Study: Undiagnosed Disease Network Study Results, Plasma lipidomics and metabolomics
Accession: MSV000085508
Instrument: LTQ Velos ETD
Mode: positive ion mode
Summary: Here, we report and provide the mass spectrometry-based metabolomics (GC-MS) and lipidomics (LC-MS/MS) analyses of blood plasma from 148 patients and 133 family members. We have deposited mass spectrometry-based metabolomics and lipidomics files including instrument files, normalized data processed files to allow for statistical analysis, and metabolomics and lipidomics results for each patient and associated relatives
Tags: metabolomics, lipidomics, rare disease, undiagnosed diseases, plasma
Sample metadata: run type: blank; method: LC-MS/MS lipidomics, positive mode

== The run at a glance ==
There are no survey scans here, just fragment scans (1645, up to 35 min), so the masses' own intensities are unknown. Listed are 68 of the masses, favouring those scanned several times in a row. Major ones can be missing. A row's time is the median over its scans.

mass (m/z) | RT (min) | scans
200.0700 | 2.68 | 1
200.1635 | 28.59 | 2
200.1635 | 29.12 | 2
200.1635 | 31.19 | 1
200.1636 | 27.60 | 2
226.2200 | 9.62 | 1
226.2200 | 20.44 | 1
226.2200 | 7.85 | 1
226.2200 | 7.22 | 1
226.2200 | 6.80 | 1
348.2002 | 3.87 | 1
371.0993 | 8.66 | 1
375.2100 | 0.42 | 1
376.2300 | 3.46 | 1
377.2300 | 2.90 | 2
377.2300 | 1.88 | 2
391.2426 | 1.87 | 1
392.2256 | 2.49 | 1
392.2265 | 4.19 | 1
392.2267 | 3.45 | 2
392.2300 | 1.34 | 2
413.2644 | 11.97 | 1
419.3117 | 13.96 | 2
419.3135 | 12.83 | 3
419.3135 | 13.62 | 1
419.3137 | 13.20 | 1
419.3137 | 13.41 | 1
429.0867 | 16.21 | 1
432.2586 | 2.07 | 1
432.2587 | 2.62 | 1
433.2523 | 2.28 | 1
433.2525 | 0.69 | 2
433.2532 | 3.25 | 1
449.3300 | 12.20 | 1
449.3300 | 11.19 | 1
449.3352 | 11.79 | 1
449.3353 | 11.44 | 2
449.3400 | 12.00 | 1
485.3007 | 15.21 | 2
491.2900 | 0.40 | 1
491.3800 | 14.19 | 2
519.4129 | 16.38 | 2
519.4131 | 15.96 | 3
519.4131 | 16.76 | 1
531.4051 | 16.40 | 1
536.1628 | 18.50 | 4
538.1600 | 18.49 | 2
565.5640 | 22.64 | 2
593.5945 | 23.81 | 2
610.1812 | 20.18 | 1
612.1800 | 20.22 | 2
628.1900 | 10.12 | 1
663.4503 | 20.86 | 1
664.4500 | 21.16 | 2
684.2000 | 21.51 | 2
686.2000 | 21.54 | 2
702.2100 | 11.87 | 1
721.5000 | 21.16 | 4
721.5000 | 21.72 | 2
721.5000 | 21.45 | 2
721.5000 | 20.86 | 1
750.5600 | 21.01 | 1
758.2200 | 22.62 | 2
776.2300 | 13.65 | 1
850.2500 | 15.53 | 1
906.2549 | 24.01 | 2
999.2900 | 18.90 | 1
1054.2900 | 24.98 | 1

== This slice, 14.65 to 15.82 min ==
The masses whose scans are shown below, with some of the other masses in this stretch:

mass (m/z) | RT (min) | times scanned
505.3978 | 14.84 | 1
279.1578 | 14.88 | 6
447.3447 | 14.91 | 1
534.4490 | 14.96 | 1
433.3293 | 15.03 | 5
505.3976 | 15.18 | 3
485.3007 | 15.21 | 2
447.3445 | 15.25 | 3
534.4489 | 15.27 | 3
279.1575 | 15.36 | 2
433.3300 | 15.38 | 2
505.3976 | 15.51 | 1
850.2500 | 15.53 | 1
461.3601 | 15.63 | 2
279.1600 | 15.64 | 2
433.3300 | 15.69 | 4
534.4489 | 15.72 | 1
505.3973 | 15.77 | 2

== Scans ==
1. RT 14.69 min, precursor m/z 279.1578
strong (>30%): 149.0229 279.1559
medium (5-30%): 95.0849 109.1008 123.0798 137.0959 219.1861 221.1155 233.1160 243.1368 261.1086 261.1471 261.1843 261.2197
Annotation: Ion C16H23O4+, likely [M+H]+ of C16H22O4; structure open. (p = 0.85).
Structure candidates for C16H22O4 [M+H]+, most likely first: Dibutyl phthalate, CCCCOC(=O)c1ccccc1C(=O)OCCCC, p=0.16; Octyl hydrogen phthalate, CCCCCCCCOC(=O)c1ccccc1C(=O)O, p=0.05; bis(prop-1-ynyl) decanedioate, CC#COC(=O)CCCCCCCCC(=O)OC#CC, p=0.04; other, p=0.75
Assigned peaks: 95.0849 C7H11+; 109.1008 C8H13+; 123.0798 C8H11O+; 137.0959 C9H13O+; 149.0229 C8H5O3+; 221.1155 C13H17O3+ (C3H6O lost); 233.1160 C14H17O3+ (C2H6O lost); 243.1368 C16H19O2+ (2 H2O lost); 261.1471 C16H21O3+ (H2O lost); 279.1559 C16H23O4+ precursor

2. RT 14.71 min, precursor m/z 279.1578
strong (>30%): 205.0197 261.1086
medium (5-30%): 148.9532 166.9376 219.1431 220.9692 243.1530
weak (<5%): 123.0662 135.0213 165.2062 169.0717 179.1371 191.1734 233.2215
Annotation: Composition C16H23O4+; not identified further. A better scan would help confirm this. Much of the strong signal is not assigned to this ion.

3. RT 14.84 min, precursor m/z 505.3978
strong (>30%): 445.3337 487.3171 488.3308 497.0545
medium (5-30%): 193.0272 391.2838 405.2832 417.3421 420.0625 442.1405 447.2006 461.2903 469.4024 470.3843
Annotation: Tentative composition C30H53N2O4+. A better scan would help confirm this. Much of the strong signal is not assigned to this ion.

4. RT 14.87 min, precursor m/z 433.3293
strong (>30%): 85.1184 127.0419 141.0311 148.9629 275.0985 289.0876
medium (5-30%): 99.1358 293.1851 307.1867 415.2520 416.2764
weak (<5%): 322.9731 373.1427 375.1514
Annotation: Tentative composition C27H45O4+. A better scan would help confirm this. Much of the strong signal is not assigned to this ion.

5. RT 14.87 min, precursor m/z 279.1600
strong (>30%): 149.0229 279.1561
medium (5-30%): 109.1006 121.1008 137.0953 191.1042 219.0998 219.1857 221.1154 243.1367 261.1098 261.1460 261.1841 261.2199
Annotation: Ion C16H23O4+, likely [M+H]+ of C16H22O4; structure open. (p = 0.85). Class: Benzene and substituted derivatives.
Assigned peaks: 109.1006 C8H13+; 121.1008 C9H13+; 137.0953 C9H13O+; 149.0229 C8H5O3+; 243.1367 C16H19O2+ (2 H2O lost); 279.1561 C16H23O4+ precursor

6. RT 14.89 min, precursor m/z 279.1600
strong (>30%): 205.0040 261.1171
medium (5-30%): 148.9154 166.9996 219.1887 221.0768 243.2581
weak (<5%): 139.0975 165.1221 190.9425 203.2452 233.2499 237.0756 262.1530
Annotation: Tentative composition C16H23O4+. A better scan would help confirm this. Much of the strong signal is not assigned to this ion.

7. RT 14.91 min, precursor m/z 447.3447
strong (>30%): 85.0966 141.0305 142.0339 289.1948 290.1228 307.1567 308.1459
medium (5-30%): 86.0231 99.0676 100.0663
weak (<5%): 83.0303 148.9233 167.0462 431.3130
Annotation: Tentative composition C28H47O4+. A better scan would help confirm this. Much of the strong signal is not assigned to this ion.

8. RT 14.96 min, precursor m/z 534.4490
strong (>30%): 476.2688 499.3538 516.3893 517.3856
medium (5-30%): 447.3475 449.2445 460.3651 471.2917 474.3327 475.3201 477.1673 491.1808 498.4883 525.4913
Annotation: Tentative composition C33H60NO4+. A better scan would help confirm this. Much of the strong signal is not assigned to this ion.

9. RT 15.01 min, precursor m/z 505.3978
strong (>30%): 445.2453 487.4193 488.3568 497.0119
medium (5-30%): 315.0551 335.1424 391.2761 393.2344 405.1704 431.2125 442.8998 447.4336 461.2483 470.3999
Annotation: Tentative composition C30H53N2O4+. A better scan would help confirm this. Much of the strong signal is not assigned to this ion.

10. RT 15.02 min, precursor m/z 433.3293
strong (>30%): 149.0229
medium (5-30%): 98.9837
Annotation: Tentative composition C27H45O4+. (p = 0.69).
Structure candidates for C27H44O4 [M+H]+, most likely first: 2-O-decyl 1-O-nonyl benzene-1,2-dicarboxylate, CCCCCCCCCCOC(=O)c1ccccc1C(=O)OCCCCCCCCC, p=0.10; other, p=0.90
Assigned peaks: 149.0229 C8H5O3+

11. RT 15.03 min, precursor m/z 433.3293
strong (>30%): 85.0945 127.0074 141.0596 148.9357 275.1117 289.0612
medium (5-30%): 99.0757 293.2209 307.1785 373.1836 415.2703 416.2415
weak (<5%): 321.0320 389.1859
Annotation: Tentative composition C27H45O4+. A better scan would help confirm this. Much of the strong signal is not assigned to this ion.

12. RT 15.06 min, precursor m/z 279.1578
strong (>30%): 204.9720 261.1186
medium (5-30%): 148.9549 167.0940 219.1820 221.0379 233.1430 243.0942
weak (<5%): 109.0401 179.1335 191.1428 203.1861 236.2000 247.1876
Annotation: Composition C16H23O4+; not identified further. A better scan would help confirm this. Much of the strong signal is not assigned to this ion.

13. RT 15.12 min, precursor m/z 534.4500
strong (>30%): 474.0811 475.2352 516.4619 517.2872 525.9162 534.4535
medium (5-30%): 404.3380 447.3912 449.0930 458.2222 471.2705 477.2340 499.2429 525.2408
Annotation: Tentative composition C33H60NO4+. A better scan would help confirm this. Much of the strong signal is not assigned to this ion.

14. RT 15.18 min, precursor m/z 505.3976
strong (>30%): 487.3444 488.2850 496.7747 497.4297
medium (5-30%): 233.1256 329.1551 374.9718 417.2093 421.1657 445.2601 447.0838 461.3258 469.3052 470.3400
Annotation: Tentative composition C30H53N2O4+. A better scan would help confirm this. Much of the strong signal is not assigned to this ion.

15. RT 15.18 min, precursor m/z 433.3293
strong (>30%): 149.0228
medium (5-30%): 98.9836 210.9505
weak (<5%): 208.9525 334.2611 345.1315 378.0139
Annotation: Tentative composition C27H45O4+. (p = 0.58).
Structure candidates for C27H44O4 [M+H]+, most likely first: 2-O-decyl 1-O-nonyl benzene-1,2-dicarboxylate, CCCCCCCCCCOC(=O)c1ccccc1C(=O)OCCCCCCCCC, p=0.16; other, p=0.84
Assigned peaks: 149.0228 C8H5O3+

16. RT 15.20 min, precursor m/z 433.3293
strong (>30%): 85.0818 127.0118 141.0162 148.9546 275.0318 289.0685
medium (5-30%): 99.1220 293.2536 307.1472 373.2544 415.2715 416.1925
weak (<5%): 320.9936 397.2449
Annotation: Tentative composition C27H45O4+. A better scan would help confirm this. Much of the strong signal is not assigned to this ion.

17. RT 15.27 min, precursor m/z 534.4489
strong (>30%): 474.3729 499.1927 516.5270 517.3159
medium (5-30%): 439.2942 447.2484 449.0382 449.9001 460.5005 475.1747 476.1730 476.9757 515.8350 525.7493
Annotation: Tentative composition C33H60NO4+. A better scan would help confirm this. Much of the strong signal is not assigned to this ion.

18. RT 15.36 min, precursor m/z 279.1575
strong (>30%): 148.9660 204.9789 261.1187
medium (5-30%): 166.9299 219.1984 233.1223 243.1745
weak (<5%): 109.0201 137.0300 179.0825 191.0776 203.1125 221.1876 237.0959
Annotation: Tentative composition C16H23O4+. A better scan would help confirm this. Much of the strong signal is not assigned to this ion.

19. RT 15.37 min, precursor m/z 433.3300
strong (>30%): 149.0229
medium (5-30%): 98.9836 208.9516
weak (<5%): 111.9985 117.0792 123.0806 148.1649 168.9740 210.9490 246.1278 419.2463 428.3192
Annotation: Tentative composition C27H45O4+. (p = 0.58).
Structure candidates for C27H44O4 [M+H]+, most likely first: 2-O-decyl 1-O-nonyl benzene-1,2-dicarboxylate, CCCCCCCCCCOC(=O)c1ccccc1C(=O)OCCCCCCCCC, p=0.16; other, p=0.84
Assigned peaks: 149.0229 C8H5O3+

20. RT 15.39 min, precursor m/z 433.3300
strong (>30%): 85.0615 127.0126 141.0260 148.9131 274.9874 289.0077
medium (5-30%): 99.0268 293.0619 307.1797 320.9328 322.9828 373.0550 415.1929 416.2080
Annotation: Tentative composition C27H45O4+. A better scan would help confirm this. Much of the strong signal is not assigned to this ion.

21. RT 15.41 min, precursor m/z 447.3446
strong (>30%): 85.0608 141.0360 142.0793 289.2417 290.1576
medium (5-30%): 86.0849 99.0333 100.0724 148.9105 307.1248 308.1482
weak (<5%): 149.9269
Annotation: Tentative composition C28H47O4+. A better scan would help confirm this. Much of the strong signal is not assigned to this ion.

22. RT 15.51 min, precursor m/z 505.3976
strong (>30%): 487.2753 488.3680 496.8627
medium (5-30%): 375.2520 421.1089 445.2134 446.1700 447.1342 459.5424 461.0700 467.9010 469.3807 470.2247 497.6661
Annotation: Tentative composition C30H53N2O4+. A better scan would help confirm this. Much of the strong signal is not assigned to this ion.

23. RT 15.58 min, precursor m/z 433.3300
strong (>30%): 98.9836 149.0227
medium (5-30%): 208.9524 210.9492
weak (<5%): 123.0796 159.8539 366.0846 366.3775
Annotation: Tentative composition C27H45O4+. (p = 0.58).
Structure candidates for C27H44O4 [M+H]+, most likely first: 2-O-decyl 1-O-nonyl benzene-1,2-dicarboxylate, CCCCCCCCCCOC(=O)c1ccccc1C(=O)OCCCCCCCCC, p=0.16; other, p=0.84
Assigned peaks: 123.0796 C8H11O+; 149.0227 C8H5O3+

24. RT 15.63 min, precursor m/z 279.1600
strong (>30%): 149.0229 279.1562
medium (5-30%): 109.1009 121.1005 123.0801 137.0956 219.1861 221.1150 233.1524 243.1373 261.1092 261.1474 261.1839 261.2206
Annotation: Ion C16H23O4+, likely [M+H]+ of C16H22O4; structure open. (p = 0.84).
Structure candidates for C16H22O4 [M+H]+, most likely first: Dibutyl phthalate, CCCCOC(=O)c1ccccc1C(=O)OCCCC, p=0.13; Octyl hydrogen phthalate, CCCCCCCCOC(=O)c1ccccc1C(=O)O, p=0.04; bis(prop-1-ynyl) decanedioate, CC#COC(=O)CCCCCCCCC(=O)OC#CC, p=0.04; other, p=0.79
Assigned peaks: 109.1009 C8H13+; 121.1005 C9H13+; 123.0801 C8H11O+; 137.0956 C9H13O+; 149.0229 C8H5O3+; 233.1524 C15H21O2+ (CH2O2 lost); 243.1373 C16H19O2+ (2 H2O lost); 261.1474 C16H21O3+ (H2O lost); 279.1562 C16H23O4+ precursor

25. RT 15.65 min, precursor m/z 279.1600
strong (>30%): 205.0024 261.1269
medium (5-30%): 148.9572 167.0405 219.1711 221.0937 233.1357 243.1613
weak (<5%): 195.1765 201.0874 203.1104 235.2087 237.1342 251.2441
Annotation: Composition C16H23O4+; not identified further. A better scan would help confirm this. Much of the strong signal is not assigned to this ion.

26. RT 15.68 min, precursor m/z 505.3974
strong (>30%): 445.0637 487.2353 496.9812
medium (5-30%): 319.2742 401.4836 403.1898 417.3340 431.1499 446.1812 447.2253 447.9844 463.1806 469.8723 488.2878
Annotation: Tentative composition C30H53N2O4+. A better scan would help confirm this. Much of the strong signal is not assigned to this ion.

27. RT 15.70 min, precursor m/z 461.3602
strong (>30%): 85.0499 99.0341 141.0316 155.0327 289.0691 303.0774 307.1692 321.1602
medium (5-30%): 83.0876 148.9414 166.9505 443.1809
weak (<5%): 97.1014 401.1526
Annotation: Tentative composition C29H49O4+. A better scan would help confirm this. Much of the strong signal is not assigned to this ion.

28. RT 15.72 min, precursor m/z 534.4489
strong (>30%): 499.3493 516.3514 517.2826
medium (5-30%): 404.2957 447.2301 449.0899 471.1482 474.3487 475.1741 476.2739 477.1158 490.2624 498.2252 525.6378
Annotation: Tentative composition C33H60NO4+. A better scan would help confirm this. Much of the strong signal is not assigned to this ion.

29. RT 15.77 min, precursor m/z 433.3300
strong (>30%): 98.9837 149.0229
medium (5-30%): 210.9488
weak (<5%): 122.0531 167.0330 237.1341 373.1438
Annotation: Tentative composition C27H45O4+. (p = 0.58).
Structure candidates for C27H44O4 [M+H]+, most likely first: 2-O-decyl 1-O-nonyl benzene-1,2-dicarboxylate, CCCCCCCCCCOC(=O)c1ccccc1C(=O)OCCCCCCCCC, p=0.16; other, p=0.84
Assigned peaks: 149.0229 C8H5O3+; 167.0330 C8H7O4+

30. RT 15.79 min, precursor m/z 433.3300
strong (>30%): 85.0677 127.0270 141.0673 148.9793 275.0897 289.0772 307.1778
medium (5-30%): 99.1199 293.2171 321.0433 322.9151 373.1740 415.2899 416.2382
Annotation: Tentative composition C27H45O4+. A better scan would help confirm this. Much of the strong signal is not assigned to this ion.

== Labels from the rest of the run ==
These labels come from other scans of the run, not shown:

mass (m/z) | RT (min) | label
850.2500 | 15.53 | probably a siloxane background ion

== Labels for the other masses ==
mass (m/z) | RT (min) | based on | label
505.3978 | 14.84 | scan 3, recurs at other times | tentatively C30H53N2O4+ (the spectrum may be mixed) (perhaps background, or a peak's tail)
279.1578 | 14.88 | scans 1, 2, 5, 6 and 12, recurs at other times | probably C16H22O4 [M+H]+ (perhaps background, or a peak's tail)
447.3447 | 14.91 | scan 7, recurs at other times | tentatively C28H47O4+ (the spectrum may be mixed) (perhaps background, or a peak's tail)
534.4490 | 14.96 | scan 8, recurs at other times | tentatively C33H60NO4+ (the spectrum may be mixed) (perhaps background, or a peak's tail)
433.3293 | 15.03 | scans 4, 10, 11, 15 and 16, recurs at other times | tentatively C27H45O4+ (the spectrum may be mixed) (perhaps background, or a peak's tail)
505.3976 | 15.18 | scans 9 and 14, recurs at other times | tentatively C30H53N2O4+ (the spectrum may be mixed) (perhaps background, or a peak's tail)
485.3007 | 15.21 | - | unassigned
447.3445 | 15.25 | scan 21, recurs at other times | tentatively C28H47O4+ (the spectrum may be mixed) (perhaps background, or a peak's tail)
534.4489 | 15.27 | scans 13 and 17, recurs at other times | tentatively C33H60NO4+ (the spectrum may be mixed) (perhaps background, or a peak's tail)
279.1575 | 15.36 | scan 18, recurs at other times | tentatively C16H23O4+ (the spectrum may be mixed) (perhaps background, or a peak's tail)
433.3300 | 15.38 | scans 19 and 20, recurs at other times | tentatively C27H45O4+ (perhaps background, or a peak's tail)
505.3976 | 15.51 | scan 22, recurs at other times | tentatively C30H53N2O4+ (the spectrum may be mixed) (perhaps background, or a peak's tail)
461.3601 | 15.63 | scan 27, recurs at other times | tentatively C29H49O4+ (the spectrum may be mixed) (perhaps background, or a peak's tail)
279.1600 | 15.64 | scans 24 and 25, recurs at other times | probably C16H22O4 [M+H]+ (perhaps background, or a peak's tail)
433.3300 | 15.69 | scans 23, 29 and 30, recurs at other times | tentatively C27H45O4+ (perhaps background, or a peak's tail)
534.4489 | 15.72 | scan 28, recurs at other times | tentatively C33H60NO4+ (the spectrum may be mixed) (perhaps background, or a peak's tail)
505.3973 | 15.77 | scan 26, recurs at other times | tentatively C30H53N2O4+ (the spectrum may be mixed) (perhaps background, or a peak's tail)